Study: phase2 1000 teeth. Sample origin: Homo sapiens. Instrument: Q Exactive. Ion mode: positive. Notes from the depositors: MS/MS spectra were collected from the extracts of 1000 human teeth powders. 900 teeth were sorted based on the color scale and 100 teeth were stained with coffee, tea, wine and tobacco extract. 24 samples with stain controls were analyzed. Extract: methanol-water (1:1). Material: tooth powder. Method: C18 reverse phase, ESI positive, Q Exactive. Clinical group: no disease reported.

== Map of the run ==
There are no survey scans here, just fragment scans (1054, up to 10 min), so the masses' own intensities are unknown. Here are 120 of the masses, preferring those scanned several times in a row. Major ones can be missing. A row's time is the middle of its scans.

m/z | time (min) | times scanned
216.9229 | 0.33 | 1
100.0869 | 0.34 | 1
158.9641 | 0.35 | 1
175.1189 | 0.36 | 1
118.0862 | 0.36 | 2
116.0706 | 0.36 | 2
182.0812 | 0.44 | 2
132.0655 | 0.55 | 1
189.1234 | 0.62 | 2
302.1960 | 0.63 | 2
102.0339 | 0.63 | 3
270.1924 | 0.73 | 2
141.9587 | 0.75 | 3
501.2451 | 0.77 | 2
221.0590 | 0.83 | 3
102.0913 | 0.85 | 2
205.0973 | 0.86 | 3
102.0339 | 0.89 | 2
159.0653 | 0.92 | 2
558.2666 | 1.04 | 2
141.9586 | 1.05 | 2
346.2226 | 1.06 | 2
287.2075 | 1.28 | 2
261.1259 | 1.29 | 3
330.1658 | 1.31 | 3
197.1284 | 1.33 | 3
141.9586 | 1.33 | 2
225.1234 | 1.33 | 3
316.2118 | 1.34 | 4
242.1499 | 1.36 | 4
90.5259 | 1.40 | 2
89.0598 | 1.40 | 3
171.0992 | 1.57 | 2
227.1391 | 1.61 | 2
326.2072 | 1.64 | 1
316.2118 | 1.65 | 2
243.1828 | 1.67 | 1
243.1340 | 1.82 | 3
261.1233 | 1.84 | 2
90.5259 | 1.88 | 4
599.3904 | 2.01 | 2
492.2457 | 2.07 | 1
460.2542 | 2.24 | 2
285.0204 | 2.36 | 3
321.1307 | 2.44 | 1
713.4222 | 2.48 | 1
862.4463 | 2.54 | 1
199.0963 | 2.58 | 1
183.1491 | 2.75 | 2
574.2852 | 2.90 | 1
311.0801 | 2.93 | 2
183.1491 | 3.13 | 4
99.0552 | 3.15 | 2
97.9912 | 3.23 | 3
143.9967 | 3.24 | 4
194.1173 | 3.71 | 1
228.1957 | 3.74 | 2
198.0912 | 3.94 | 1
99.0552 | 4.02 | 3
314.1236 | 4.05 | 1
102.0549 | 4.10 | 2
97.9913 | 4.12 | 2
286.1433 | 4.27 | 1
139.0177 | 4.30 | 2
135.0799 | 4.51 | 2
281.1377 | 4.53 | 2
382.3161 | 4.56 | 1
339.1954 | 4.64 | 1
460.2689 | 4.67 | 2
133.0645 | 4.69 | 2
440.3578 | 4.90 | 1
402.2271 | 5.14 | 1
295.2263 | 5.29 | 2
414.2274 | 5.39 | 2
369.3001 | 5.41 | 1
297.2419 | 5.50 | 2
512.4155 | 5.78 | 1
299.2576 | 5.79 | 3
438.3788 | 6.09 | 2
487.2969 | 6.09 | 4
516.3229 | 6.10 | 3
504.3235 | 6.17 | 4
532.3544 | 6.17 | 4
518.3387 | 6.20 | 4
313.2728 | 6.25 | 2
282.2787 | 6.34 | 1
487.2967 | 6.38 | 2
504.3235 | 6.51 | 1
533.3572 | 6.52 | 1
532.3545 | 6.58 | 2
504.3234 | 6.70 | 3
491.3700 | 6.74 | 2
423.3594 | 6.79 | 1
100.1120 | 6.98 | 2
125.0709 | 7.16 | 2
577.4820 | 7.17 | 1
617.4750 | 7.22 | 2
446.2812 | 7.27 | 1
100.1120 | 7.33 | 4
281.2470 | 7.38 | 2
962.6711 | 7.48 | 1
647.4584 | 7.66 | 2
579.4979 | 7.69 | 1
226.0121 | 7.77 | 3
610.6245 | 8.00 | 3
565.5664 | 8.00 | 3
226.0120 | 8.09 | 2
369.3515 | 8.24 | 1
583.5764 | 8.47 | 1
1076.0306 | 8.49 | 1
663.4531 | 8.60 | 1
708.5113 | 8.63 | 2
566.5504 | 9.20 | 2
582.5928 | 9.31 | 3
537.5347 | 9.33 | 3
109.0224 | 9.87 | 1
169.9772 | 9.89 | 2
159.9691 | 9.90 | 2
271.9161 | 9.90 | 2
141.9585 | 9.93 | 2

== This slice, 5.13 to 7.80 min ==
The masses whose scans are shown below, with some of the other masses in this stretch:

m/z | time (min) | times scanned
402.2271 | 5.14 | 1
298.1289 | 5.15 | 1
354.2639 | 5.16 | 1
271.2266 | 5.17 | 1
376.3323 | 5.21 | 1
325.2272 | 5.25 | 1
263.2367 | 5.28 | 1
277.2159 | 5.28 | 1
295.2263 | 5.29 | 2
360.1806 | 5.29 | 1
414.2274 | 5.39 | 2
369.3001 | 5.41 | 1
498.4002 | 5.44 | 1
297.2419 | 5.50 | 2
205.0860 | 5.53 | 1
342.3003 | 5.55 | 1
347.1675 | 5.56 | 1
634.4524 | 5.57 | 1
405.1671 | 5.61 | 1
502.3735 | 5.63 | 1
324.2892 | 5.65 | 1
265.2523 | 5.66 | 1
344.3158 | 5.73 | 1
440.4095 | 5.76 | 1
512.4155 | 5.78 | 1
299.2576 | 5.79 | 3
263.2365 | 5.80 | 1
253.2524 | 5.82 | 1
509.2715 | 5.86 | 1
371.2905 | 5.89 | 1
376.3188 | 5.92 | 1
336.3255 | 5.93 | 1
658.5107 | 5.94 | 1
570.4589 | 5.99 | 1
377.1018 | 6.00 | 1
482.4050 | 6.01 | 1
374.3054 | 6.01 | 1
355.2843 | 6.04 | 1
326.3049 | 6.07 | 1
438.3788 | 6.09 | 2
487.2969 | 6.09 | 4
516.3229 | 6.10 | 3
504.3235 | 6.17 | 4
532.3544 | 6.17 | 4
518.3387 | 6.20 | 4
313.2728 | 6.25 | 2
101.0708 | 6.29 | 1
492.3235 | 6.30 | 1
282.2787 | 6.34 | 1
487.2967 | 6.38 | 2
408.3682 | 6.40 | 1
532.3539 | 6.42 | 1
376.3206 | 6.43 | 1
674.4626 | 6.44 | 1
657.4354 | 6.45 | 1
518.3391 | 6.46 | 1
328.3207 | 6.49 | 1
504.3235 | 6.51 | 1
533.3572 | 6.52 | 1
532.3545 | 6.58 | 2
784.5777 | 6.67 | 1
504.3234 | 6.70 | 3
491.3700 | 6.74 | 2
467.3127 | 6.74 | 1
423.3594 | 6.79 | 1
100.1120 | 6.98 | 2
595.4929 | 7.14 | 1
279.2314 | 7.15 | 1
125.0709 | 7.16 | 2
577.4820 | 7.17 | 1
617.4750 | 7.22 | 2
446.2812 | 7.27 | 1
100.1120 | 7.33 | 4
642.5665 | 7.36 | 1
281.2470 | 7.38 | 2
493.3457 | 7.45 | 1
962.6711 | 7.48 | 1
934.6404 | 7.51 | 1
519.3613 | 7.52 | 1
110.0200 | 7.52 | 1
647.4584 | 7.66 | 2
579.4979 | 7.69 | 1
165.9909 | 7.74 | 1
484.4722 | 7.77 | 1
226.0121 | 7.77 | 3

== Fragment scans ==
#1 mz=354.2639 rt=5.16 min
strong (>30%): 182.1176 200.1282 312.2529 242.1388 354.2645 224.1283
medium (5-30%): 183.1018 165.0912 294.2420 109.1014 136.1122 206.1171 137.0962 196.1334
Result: The ion is C20H36NO4+.
Assigned peaks:
  m/z 109.1014 C8H13+
  m/z 136.1122 C9H14N+
  m/z 137.0962 C9H13O+
  m/z 165.0912 C10H13O2+
  m/z 182.1176 C10H16NO2+
  m/z 183.1018 C10H15O3+
  m/z 196.1334 C11H18NO2+
  m/z 200.1282 C10H18NO3+
  m/z 224.1283 C12H18NO3+
  m/z 242.1388 C12H20NO4+
  m/z 294.2420 C18H32NO2+ loss of C2H4O2
  m/z 312.2529 C18H34NO3+ loss of C2H2O
  m/z 354.2645 precursor

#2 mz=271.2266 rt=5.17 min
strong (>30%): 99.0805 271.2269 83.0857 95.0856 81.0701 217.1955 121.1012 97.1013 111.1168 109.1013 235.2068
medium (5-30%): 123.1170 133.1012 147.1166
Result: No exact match. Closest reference: FA 18:2;O ([M+H]+ 297.2424), shifted by -26.0157 (-C2H2). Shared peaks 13, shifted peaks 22. Ion C16H31O3+, neutral C16H30O3. The link is tentative.
Assigned peaks:
  m/z 81.0701 C6H9+
  m/z 83.0857 C6H11+
  m/z 95.0856 C7H11+
  m/z 97.1013 C7H13+
  m/z 99.0805 C6H11O+
  m/z 109.1013 C8H13+
  m/z 111.1168 C8H15+
  m/z 121.1012 C9H13+
  m/z 123.1170 C9H15+
  m/z 133.1012 C10H13+
  m/z 147.1166 C11H15+
  m/z 217.1955 C16H25+ loss of 3 H2O
  m/z 235.2068 C16H27O+ loss of 2 H2O
  m/z 271.2269 precursor

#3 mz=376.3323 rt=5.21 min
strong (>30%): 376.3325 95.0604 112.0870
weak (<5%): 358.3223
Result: C23H42N3O+; most likely C23H41N3O as [M+H]+. No structure assigned.
Assigned peaks:
  m/z 95.0604 C5H7N2+
  m/z 112.0870 C5H10N3+
  m/z 376.3325 precursor

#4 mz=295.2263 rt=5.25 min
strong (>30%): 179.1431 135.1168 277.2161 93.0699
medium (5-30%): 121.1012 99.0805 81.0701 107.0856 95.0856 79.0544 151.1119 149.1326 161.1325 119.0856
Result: Lipid FA 18:3;O (C18H30O3, [M+H]+), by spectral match. Only the carbons, unsaturation and extra oxygens of the chain are known.
Assigned peaks:
  m/z 79.0544 C6H7+
  m/z 81.0701 C6H9+
  m/z 93.0699 C7H9+
  m/z 95.0856 C7H11+
  m/z 99.0805 C6H11O+
  m/z 107.0856 C8H11+
  m/z 119.0856 C9H11+
  m/z 121.1012 C9H13+
  m/z 135.1168 C10H15+
  m/z 149.1326 C11H17+
  m/z 151.1119 C10H15O+
  m/z 161.1325 C12H17+
  m/z 179.1431 C12H19O+
  m/z 277.2161 C18H29O2+ loss of H2O

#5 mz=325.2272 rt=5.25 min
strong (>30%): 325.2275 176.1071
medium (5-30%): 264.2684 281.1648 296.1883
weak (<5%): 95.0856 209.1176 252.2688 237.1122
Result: The ion is C21H29N2O+.
Assigned peaks:
  m/z 95.0856 C7H11+
  m/z 176.1071 C11H14NO+
  m/z 281.1648 C18H21N2O+ loss of C3H8
  m/z 296.1883 C19H24N2O+•
  m/z 325.2275 precursor

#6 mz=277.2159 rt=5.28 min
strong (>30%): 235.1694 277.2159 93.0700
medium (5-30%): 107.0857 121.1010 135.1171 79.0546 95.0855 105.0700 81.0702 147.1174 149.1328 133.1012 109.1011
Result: Appears at about the same time as scan 4, and together they fit one molecule, C18H30O3, as [M+H]+ there and [M+H-H2O]+ here. So this ion is probably C18H29O2+.
Assigned peaks:
  m/z 79.0546 C6H7+
  m/z 81.0702 C6H9+
  m/z 93.0700 C7H9+
  m/z 95.0855 C7H11+
  m/z 105.0700 C8H9+
  m/z 107.0857 C8H11+
  m/z 109.1011 C8H13+
  m/z 121.1010 C9H13+
  m/z 133.1012 C10H13+
  m/z 135.1171 C10H15+
  m/z 147.1174 C11H15+
  m/z 149.1328 C11H17+
  m/z 235.1694 C15H23O2+ loss of C3H6
  m/z 277.2159 precursor

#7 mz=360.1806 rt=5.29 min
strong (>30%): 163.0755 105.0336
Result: The ion is C20H26NO5+.
Assigned peaks:
  m/z 105.0336 C7H5O+
  m/z 163.0755 C10H11O2+

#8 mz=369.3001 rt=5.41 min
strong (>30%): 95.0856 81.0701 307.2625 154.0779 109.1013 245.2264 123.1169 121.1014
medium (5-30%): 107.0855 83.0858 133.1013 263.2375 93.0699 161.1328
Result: Level 3: related to MG 18:2, with +CH2 (+14.0157 Da). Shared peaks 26, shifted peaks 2. Formula C22H40O4, [M+H]+. The formula is firmer than the structure.
Assigned peaks:
  m/z 81.0701 C6H9+
  m/z 83.0858 C6H11+
  m/z 93.0699 C7H9+
  m/z 95.0856 C7H11+
  m/z 107.0855 C8H11+
  m/z 109.1013 C8H13+
  m/z 121.1014 C9H13+
  m/z 123.1169 C9H15+
  m/z 133.1013 C10H13+
  m/z 161.1328 C12H17+
  m/z 263.2375 C18H31O+

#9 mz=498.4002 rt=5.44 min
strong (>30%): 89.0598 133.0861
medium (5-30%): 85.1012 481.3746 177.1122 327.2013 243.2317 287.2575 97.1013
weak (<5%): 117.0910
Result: [M+NH4]+ of C25H52O8; a weak lead is CCCCCCCCCCCOCCOCCOCCOCCOCCOCCOCCO or something close to it.
Assigned peaks:
  m/z 85.1012 C6H13+
  m/z 89.0598 C4H9O2+
  m/z 97.1013 C7H13+
  m/z 117.0910 C6H13O2+
  m/z 133.0861 C6H13O3+
  m/z 177.1122 C8H17O4+
  m/z 243.2317 C15H31O2+
  m/z 327.2013 C14H31O8+
  m/z 481.3746 C25H53O8+ loss of NH3

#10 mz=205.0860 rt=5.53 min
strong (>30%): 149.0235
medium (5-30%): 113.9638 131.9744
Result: Likely Monobutyl phthalate, CCCCOC(=O)c1ccccc1C(=O)O (C12H14O4, [M+H-H2O]+).
Assigned peaks:
  m/z 149.0235 C8H5O3+ (piece *C(=O)c1ccccc1C(=O)O)
Ranked candidates for C12H14O4 [M+H-H2O]+:
  Monobutyl phthalate, CCCCOC(=O)c1ccccc1C(=O)O 0.73
  none of these 0.27

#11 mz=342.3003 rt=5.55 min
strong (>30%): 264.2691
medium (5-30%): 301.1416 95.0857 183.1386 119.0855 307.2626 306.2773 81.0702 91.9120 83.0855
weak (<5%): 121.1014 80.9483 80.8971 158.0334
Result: C20H40NO3+; most likely C20H39NO3 as [M+H]+. No structure assigned.
Assigned peaks:
  m/z 81.0702 C6H9+
  m/z 83.0855 C6H11+
  m/z 95.0857 C7H11+
  m/z 119.0855 C9H11+
  m/z 121.1014 C9H13+
  m/z 183.1386 C11H19O2+
  m/z 264.2691 C18H34N+ loss of C2H6O3
  m/z 307.2626 C20H35O2+ loss of H2O + NH3

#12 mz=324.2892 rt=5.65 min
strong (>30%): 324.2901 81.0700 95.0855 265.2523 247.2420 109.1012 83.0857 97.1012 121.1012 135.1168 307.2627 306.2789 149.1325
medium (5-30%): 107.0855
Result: The ion is C20H38NO2+.
Assigned peaks:
  m/z 81.0700 C6H9+
  m/z 83.0857 C6H11+
  m/z 95.0855 C7H11+
  m/z 97.1012 C7H13+
  m/z 107.0855 C8H11+
  m/z 109.1012 C8H13+
  m/z 121.1012 C9H13+
  m/z 135.1168 C10H15+
  m/z 149.1325 C11H17+
  m/z 247.2420 C18H31+ loss of C2H7NO2
  m/z 265.2523 C18H33O+ loss of C2H5NO
  m/z 306.2789 C20H36NO+ loss of H2O
  m/z 307.2627 C20H35O2+ loss of NH3
  m/z 324.2901 precursor

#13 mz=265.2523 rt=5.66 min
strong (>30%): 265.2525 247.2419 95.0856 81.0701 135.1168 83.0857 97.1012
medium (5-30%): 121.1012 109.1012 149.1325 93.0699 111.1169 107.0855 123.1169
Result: The ion is C18H33O+.
Assigned peaks:
  m/z 81.0701 C6H9+
  m/z 83.0857 C6H11+
  m/z 93.0699 C7H9+
  m/z 95.0856 C7H11+
  m/z 97.1012 C7H13+
  m/z 107.0855 C8H11+
  m/z 109.1012 C8H13+
  m/z 111.1169 C8H15+
  m/z 121.1012 C9H13+
  m/z 123.1169 C9H15+
  m/z 135.1168 C10H15+
  m/z 149.1325 C11H17+
  m/z 247.2419 C18H31+ loss of H2O
  m/z 265.2525 precursor

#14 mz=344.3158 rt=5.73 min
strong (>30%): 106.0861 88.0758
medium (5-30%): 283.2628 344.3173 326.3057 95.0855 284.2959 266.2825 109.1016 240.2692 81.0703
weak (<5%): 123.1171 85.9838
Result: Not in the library, but it fragments like Lauryl diethanolamide (CCCCCCCCCCCC(=O)N(CCO)CCO) offset by +56.0626 = +C4H8. 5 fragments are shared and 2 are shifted. That gives C20H41NO3 ([M+H]+). Probably C4H8 more (longer chain); the site is not known. The link is tentative.
Assigned peaks:
  m/z 81.0703 C6H9+
  m/z 88.0758 C4H10NO+
  m/z 95.0855 C7H11+
  m/z 106.0861 C4H12NO2+
  m/z 109.1016 C8H13+
  m/z 283.2628 C18H35O2+ loss of C2H7NO
  m/z 326.3057 C20H40NO2+ loss of H2O
  m/z 344.3173 precursor

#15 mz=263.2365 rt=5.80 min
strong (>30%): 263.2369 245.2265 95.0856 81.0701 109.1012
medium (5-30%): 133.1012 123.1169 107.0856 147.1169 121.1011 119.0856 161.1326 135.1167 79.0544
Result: The ion is C18H31O+. Likely class: Fatty Acyls.
Assigned peaks:
  m/z 79.0544 C6H7+
  m/z 81.0701 C6H9+
  m/z 95.0856 C7H11+
  m/z 107.0856 C8H11+
  m/z 109.1012 C8H13+
  m/z 119.0856 C9H11+
  m/z 121.1011 C9H13+
  m/z 123.1169 C9H15+
  m/z 133.1012 C10H13+
  m/z 135.1167 C10H15+
  m/z 147.1169 C11H15+
  m/z 161.1326 C12H17+
  m/z 245.2265 C18H29+ loss of H2O
  m/z 263.2369 precursor

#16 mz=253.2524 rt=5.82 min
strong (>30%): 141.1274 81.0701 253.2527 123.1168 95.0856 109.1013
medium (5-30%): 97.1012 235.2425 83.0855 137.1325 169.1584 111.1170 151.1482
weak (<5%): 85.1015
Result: The ion is C17H33O+.
Assigned peaks:
  m/z 81.0701 C6H9+
  m/z 83.0855 C6H11+
  m/z 85.1015 C6H13+
  m/z 95.0856 C7H11+
  m/z 97.1012 C7H13+
  m/z 109.1013 C8H13+
  m/z 111.1170 C8H15+
  m/z 123.1168 C9H15+
  m/z 137.1325 C10H17+
  m/z 141.1274 C9H17O+
  m/z 151.1482 C11H19+
  m/z 169.1584 C11H21O+ loss of C6H12
  m/z 235.2425 C17H31+ loss of H2O
  m/z 253.2527 precursor

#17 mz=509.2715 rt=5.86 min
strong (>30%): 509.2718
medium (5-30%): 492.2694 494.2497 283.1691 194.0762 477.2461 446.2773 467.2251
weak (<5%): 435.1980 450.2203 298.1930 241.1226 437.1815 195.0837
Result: Precursor loses CH4O to 477.2461, C3H6 to 467.2251. Formula: undetermined. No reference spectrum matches.

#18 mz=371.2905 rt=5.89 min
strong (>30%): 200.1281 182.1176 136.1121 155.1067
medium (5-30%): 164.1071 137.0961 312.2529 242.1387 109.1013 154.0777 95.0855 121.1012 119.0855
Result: The ion is C20H39N2O4+. Likely class: Fatty Acyls.
Assigned peaks:
  m/z 95.0855 C7H11+
  m/z 109.1013 C8H13+
  m/z 119.0855 C9H11+
  m/z 121.1012 C9H13+
  m/z 136.1121 C9H14N+
  m/z 137.0961 C9H13O+
  m/z 155.1067 C9H15O2+
  m/z 164.1071 C10H14NO+
  m/z 182.1176 C10H16NO2+
  m/z 200.1281 C10H18NO3+
  m/z 242.1387 C12H20NO4+
  m/z 312.2529 C18H34NO3+ loss of C2H5NO

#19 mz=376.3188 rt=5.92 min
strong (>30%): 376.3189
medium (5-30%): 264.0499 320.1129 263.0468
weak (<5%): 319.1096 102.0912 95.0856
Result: Tentative composition C24H42NO2+. This scan alone may not settle the call.

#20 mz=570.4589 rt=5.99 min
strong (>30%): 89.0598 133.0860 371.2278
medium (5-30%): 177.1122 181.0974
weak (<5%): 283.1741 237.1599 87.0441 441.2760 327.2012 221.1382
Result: C29H64NO9+; most likely C29H60O9 as [M+NH4]+. No structure assigned.
Assigned peaks:
  m/z 89.0598 C4H9O2+
  m/z 133.0860 C6H13O3+
  m/z 177.1122 C8H17O4+
  m/z 283.1741 C12H27O7+
  m/z 371.2278 C16H35O9+
Ranked candidates for C29H60O9 [M+NH4]+:
  CCCCCCCCCCCC(C)OCCOCCOCCOCCOCCOCCOCCOCCO 0.26
  CCCCCCCCCCCCCOCCOCCOCCOCCOCCOCCOCCOCCO 0.14
  CCCCCCCCCCC(CC)OCCOCCOCCOCCOCCOCCOCCOCCO (in silico) 0.04
  CCCCCCC(CCCCCC)OCCOCCOCCOCCOCCOCCOCCOCCO (in silico) 0.03
  none of these 0.53

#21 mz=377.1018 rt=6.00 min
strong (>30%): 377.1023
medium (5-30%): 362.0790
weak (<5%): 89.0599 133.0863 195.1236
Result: Tentative composition C22H17O6+.
Assigned peaks:
  m/z 362.0790 C21H14O6+•
  m/z 377.1023 precursor
Ranked candidates for C22H16O6 [M+H]+:
  CC1(C)c2cc3c(cc2C(C)(C)c2cc4c(cc21)C(=O)OC4=O)C(=O)OC3=O 0.07
  5,7-Dihydroxy-6-methoxy-2-(4-phenoxyphenyl)chromen-4-one, COc1c(O)cc2oc(-c3ccc(Oc4ccccc4)cc3)cc(=O)c2c1O 0.05
  none of these 0.88

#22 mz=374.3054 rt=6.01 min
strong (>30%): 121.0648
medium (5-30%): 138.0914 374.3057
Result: C24H40NO2+; most likely C24H39NO2 as [M+H]+. No structure assigned.
Assigned peaks:
  m/z 121.0648 C8H9O+
  m/z 138.0914 C8H12NO+
  m/z 374.3057 precursor

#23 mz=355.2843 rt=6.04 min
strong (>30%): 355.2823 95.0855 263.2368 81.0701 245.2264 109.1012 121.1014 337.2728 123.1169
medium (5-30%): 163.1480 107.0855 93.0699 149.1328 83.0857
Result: C21H39O4+; most likely C21H38O4 as [M+H]+. No structure assigned.
Assigned peaks:
  m/z 81.0701 C6H9+
  m/z 83.0857 C6H11+
  m/z 93.0699 C7H9+
  m/z 95.0855 C7H11+
  m/z 107.0855 C8H11+
  m/z 109.1012 C8H13+
  m/z 121.1014 C9H13+
  m/z 123.1169 C9H15+
  m/z 149.1328 C11H17+
  m/z 163.1480 C12H19+
  m/z 245.2264 C18H29+
  m/z 263.2368 C18H31O+ loss of C3H8O3
  m/z 337.2728 C21H37O3+ loss of H2O
  m/z 355.2823 precursor

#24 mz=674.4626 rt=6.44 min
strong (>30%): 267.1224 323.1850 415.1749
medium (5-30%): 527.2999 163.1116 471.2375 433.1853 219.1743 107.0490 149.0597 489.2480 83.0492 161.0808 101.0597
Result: Likely CC(C)(C)c1cc(CCC(=O)OCC(CO)(CO)COC(=O)CCc2cc(C(C)(C)C)c(O)c(C(C)(C)C)c2)cc(C(C)(C)C)c1O (C39H60O8, [M+NH4]+).
Assigned peaks:
  m/z 83.0492 C5H7O+
  m/z 101.0597 C5H9O2+
  m/z 107.0490 C7H7O+ hydroxybenzyl
  m/z 149.0597 C9H9O2+
  m/z 161.0808 C7H13O4+
  m/z 163.1116 C11H15O+
  m/z 219.1743 C15H23O+ (piece *Cc1cc(C(C)(C)C)c(O)c(C(C)(C)C)c1)
  m/z 267.1224 C14H19O5+
  m/z 323.1850 C18H27O5+
  m/z 433.1853 C23H29O8+
  m/z 489.2480 C27H37O8+
Ranked candidates for C39H60O8 [M+NH4]+:
  CC(C)(C)c1cc(CCC(=O)OCC(CO)(CO)COC(=O)CCc2cc(C(C)(C)C)c(O)c(C(C)(C)C)c2)cc(C(C)(C)C)c1O 0.77
  none of these 0.23

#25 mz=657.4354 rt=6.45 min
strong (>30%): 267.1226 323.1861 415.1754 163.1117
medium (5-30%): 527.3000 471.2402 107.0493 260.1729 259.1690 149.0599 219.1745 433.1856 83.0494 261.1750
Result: Comes out with scan 24, and the two masses fit one molecule, C39H60O8, as [M+NH4]+ there and [M+H]+ here. Tentatively CC(C)(C)c1cc(CCC(=O)OCC(CO)(CO)COC(=O)CCc2cc(C(C)(C)C)c(O)c(C(C)(C)C)c2)cc(C(C)(C)C)c1O (C39H60O8, [M+H]+). Likely class: Benzene and substituted derivatives.
Assigned peaks:
  m/z 83.0494 C5H7O+
  m/z 107.0493 C7H7O+
  m/z 149.0599 C9H9O2+
  m/z 163.1117 C11H15O+
  m/z 219.1745 C15H23O+
  m/z 259.1690 C17H23O2+
  m/z 267.1226 C14H19O5+
  m/z 323.1861 C18H27O5+
  m/z 415.1754 C23H27O7+
  m/z 433.1856 C23H29O8+
  m/z 527.3000 C31H43O7+
Ranked candidates for C39H60O8 [M+H]+:
  CC(C)(C)c1cc(CCC(=O)OCC(CO)(CO)COC(=O)CCc2cc(C(C)(C)C)c(O)c(C(C)(C)C)c2)cc(C(C)(C)C)c1O 0.61
  CC(C)(C)c1cc(CCC(=O)OCC(C)(COC(=O)CCc2cc(C(C)(C)C)c(O)c(C(C)(C)C)c2)C(O)O)cc(C(C)(C)C)c1O 0.07
  none of these 0.32

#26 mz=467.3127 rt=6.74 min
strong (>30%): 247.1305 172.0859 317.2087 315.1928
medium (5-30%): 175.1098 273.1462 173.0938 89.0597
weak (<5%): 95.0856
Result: The ion is C23H48O7P+. This scan alone may not settle the call.

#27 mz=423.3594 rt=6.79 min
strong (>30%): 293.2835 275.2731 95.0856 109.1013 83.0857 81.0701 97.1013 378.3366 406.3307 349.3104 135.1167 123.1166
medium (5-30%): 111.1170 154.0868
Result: Formula candidates: C25H47N2O3+ 0.71. Top candidate: [M+H]+ of C25H46N2O3. Assuming C25H47N2O3+: peaks explained: 406.3307 C25H44NO3+, 378.3366 C24H44NO2+, 349.3104 C23H41O2+, 293.2835 C20H37O+, 275.2731 C20H35+, 154.0868 C8H12NO2+, 135.1167 C10H15+, 123.1166 C9H15+, 111.1170 C8H15+, 109.1013 C8H13+, 97.1013 C7H13+, 95.0856 C7H11+, 83.0857 C6H11+, 81.0701 C6H9+. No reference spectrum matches.

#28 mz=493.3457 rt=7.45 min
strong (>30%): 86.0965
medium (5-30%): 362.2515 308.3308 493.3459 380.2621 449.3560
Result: Formula candidates: C28H49N2O3S+ 0.83. Top candidate: [M+H]+ of C28H48N2O3S. Assuming C28H49N2O3S+: fragments: 449.3560 C27H49N2OS+, 380.2621 C22H38NO2S+, 362.2515 C22H36NOS+, 308.3308 C21H42N+, 86.0965 C5H12N+. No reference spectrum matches.

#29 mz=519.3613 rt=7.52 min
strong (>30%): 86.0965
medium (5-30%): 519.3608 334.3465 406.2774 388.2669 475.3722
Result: By mass alone: 86.0965 C5H12N+. Commonly read as 86.0965 (leucine or isoleucine immonium), though other structures fit. Formula candidates: C30H51N2O3S+ 0.34. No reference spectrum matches.

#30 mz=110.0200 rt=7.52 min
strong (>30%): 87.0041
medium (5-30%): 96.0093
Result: Likely inorganic or metal-containing ion. This scan alone may not settle the call.

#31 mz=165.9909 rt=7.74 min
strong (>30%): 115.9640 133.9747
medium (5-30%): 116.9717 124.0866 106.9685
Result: Likely inorganic or metal-containing ion.

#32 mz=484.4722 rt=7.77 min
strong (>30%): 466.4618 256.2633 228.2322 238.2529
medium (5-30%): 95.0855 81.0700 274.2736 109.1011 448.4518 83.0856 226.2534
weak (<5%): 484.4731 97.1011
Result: Likely the lipid Cer 30:0;O2 (C30H61NO3, [M+H]+).
Assigned peaks:
  m/z 81.0700 C6H9+
  m/z 83.0856 C6H11+
  m/z 95.0855 C7H11+
  m/z 109.1011 C8H13+
  m/z 226.2534 C15H32N+
  m/z 228.2322 C14H30NO+
  m/z 238.2529 C16H32N+
  m/z 256.2633 C16H34NO+
  m/z 274.2736 C16H36NO2+
  m/z 448.4518 C30H58NO+ loss of 2 H2O
  m/z 466.4618 C30H60NO2+ loss of H2O
  m/z 484.4731 precursor

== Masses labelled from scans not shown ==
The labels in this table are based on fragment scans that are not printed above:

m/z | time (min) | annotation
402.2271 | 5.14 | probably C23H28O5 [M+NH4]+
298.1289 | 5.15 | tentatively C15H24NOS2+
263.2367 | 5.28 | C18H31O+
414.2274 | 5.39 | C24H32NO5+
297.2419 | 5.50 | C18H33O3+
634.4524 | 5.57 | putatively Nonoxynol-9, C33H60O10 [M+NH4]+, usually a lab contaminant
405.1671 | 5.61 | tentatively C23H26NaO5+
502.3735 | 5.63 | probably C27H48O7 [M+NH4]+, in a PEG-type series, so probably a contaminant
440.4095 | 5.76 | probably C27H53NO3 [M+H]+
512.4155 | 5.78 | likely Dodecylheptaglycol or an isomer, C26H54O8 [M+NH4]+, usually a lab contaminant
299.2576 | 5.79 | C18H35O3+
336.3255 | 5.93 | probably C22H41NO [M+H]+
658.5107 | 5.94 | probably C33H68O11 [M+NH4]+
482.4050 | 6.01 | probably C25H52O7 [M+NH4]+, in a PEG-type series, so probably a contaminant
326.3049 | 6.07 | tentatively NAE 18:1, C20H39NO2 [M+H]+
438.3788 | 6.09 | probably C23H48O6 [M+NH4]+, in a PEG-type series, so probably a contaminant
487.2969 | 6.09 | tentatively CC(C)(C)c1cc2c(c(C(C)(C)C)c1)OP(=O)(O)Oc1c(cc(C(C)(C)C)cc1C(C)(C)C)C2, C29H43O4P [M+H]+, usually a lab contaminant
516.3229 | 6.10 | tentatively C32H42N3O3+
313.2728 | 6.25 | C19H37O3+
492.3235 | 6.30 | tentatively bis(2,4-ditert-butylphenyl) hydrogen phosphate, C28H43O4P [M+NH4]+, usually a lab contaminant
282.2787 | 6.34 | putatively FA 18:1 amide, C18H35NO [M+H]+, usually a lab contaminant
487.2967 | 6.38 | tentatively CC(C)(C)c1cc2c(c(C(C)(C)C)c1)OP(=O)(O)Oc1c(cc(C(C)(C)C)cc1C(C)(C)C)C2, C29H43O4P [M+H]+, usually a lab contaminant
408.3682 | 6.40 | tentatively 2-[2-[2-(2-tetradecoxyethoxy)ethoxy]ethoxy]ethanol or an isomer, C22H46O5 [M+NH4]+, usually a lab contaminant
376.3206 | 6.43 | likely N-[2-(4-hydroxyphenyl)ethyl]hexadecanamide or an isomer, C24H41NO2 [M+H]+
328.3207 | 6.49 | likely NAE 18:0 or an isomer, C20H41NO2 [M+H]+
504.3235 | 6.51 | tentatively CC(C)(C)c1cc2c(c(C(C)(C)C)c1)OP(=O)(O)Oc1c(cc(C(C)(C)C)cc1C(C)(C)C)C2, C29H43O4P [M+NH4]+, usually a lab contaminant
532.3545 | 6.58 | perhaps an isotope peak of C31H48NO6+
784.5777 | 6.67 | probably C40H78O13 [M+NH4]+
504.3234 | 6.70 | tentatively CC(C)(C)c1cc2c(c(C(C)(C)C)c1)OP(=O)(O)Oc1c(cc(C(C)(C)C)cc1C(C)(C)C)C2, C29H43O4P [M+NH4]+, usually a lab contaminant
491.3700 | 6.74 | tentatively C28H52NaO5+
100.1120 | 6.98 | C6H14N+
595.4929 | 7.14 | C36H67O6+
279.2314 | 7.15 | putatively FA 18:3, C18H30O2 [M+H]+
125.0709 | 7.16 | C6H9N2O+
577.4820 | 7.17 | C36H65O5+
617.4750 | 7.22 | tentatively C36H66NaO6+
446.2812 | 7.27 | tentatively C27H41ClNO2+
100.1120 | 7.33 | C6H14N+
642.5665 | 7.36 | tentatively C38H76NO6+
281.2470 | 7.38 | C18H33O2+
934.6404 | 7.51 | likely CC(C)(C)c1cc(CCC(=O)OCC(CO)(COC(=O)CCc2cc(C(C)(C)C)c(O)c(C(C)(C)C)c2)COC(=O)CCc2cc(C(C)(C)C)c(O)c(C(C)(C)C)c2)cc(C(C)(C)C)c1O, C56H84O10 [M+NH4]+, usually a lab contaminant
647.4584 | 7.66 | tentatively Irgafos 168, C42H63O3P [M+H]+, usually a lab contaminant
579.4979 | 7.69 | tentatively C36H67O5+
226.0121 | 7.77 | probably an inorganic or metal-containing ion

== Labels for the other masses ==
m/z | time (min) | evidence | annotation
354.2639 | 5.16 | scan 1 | C20H36NO4+
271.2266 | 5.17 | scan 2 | probably C16H30O3 [M+H]+
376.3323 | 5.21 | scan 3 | probably C23H41N3O [M+H]+
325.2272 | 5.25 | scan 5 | C21H29N2O+
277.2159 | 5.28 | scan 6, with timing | probably [M+H-H2O]+ of the molecule that gives 295.2263 (putatively FA 18:3;O)
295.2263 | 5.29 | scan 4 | putatively FA 18:3;O, C18H30O3 [M+H]+
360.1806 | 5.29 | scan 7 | C20H26NO5+
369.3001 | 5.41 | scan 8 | probably C22H40O4 [M+H]+
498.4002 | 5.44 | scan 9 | tentatively CCCCCCCCCCCOCCOCCOCCOCCOCCOCCOCCO or an isomer, C25H52O8 [M+NH4]+, usually a lab contaminant
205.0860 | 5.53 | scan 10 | likely Monobutyl phthalate, C12H14O4 [M+H-H2O]+, usually a lab contaminant
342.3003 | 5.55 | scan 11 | probably C20H39NO3 [M+H]+
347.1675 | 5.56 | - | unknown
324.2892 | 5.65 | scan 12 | C20H38NO2+
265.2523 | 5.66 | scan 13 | C18H33O+
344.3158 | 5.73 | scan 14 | probably C20H41NO3 [M+H]+
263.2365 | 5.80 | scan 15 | C18H31O+
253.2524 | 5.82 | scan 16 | C17H33O+
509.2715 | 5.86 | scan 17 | unknown
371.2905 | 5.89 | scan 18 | C20H39N2O4+
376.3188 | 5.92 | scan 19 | tentatively C24H42NO2+
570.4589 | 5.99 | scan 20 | probably C29H60O9 [M+NH4]+, in a PEG-type series, so probably a contaminant
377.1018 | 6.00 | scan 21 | tentatively C22H17O6+
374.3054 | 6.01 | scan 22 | probably C24H39NO2 [M+H]+
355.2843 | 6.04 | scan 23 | probably C21H38O4 [M+H]+
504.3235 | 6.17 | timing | probably [M+NH4]+ of the molecule that gives 487.2969 (C29H43O4P), usually a lab contaminant
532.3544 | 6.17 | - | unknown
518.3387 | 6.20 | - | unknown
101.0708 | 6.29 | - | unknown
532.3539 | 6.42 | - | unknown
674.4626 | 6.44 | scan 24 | likely CC(C)(C)c1cc(CCC(=O)OCC(CO)(CO)COC(=O)CCc2cc(C(C)(C)C)c(O)c(C(C)(C)C)c2)cc(C(C)(C)C)c1O, C39H60O8 [M+NH4]+, usually a lab contaminant
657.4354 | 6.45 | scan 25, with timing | probably [M+H]+ of the molecule that gives 674.4626 (C39H60O8), usually a lab contaminant
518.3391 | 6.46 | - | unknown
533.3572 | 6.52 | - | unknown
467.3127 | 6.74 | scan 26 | probably C23H48O7P+
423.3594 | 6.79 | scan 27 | unknown
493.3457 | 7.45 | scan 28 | unknown
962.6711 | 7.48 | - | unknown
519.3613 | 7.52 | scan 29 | unknown
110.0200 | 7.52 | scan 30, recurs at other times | probably an inorganic or metal-containing ion (perhaps background, or a peak's tail)
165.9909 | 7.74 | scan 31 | probably an inorganic or metal-containing ion
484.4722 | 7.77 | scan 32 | likely Cer 30:0;O2, C30H61NO3 [M+H]+

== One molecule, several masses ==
- At 5.29 min, 2 masses probably come from one molecule, putatively FA 18:3;O (C18H30O3): 295.2263 [M+H]+ and 277.2159 [M+H-H2O]+.
- At 6.09 min, 2 masses probably come from one molecule, tentatively CC(C)(C)c1cc2c(c(C(C)(C)C)c1)OP(=O)(O)Oc1c(cc(C(C)(C)C)cc1C(C)(C)C)C2 (C29H43O4P), usually a lab contaminant: 487.2969 [M+H]+ and 504.3235 [M+NH4]+.
- At 6.44 min, 2 masses probably come from one molecule, likely CC(C)(C)c1cc(CCC(=O)OCC(CO)(CO)COC(=O)CCc2cc(C(C)(C)C)c(O)c(C(C)(C)C)c2)cc(C(C)(C)C)c1O (C39H60O8), usually a lab contaminant: 674.4626 [M+NH4]+ and 657.4354 [M+H]+.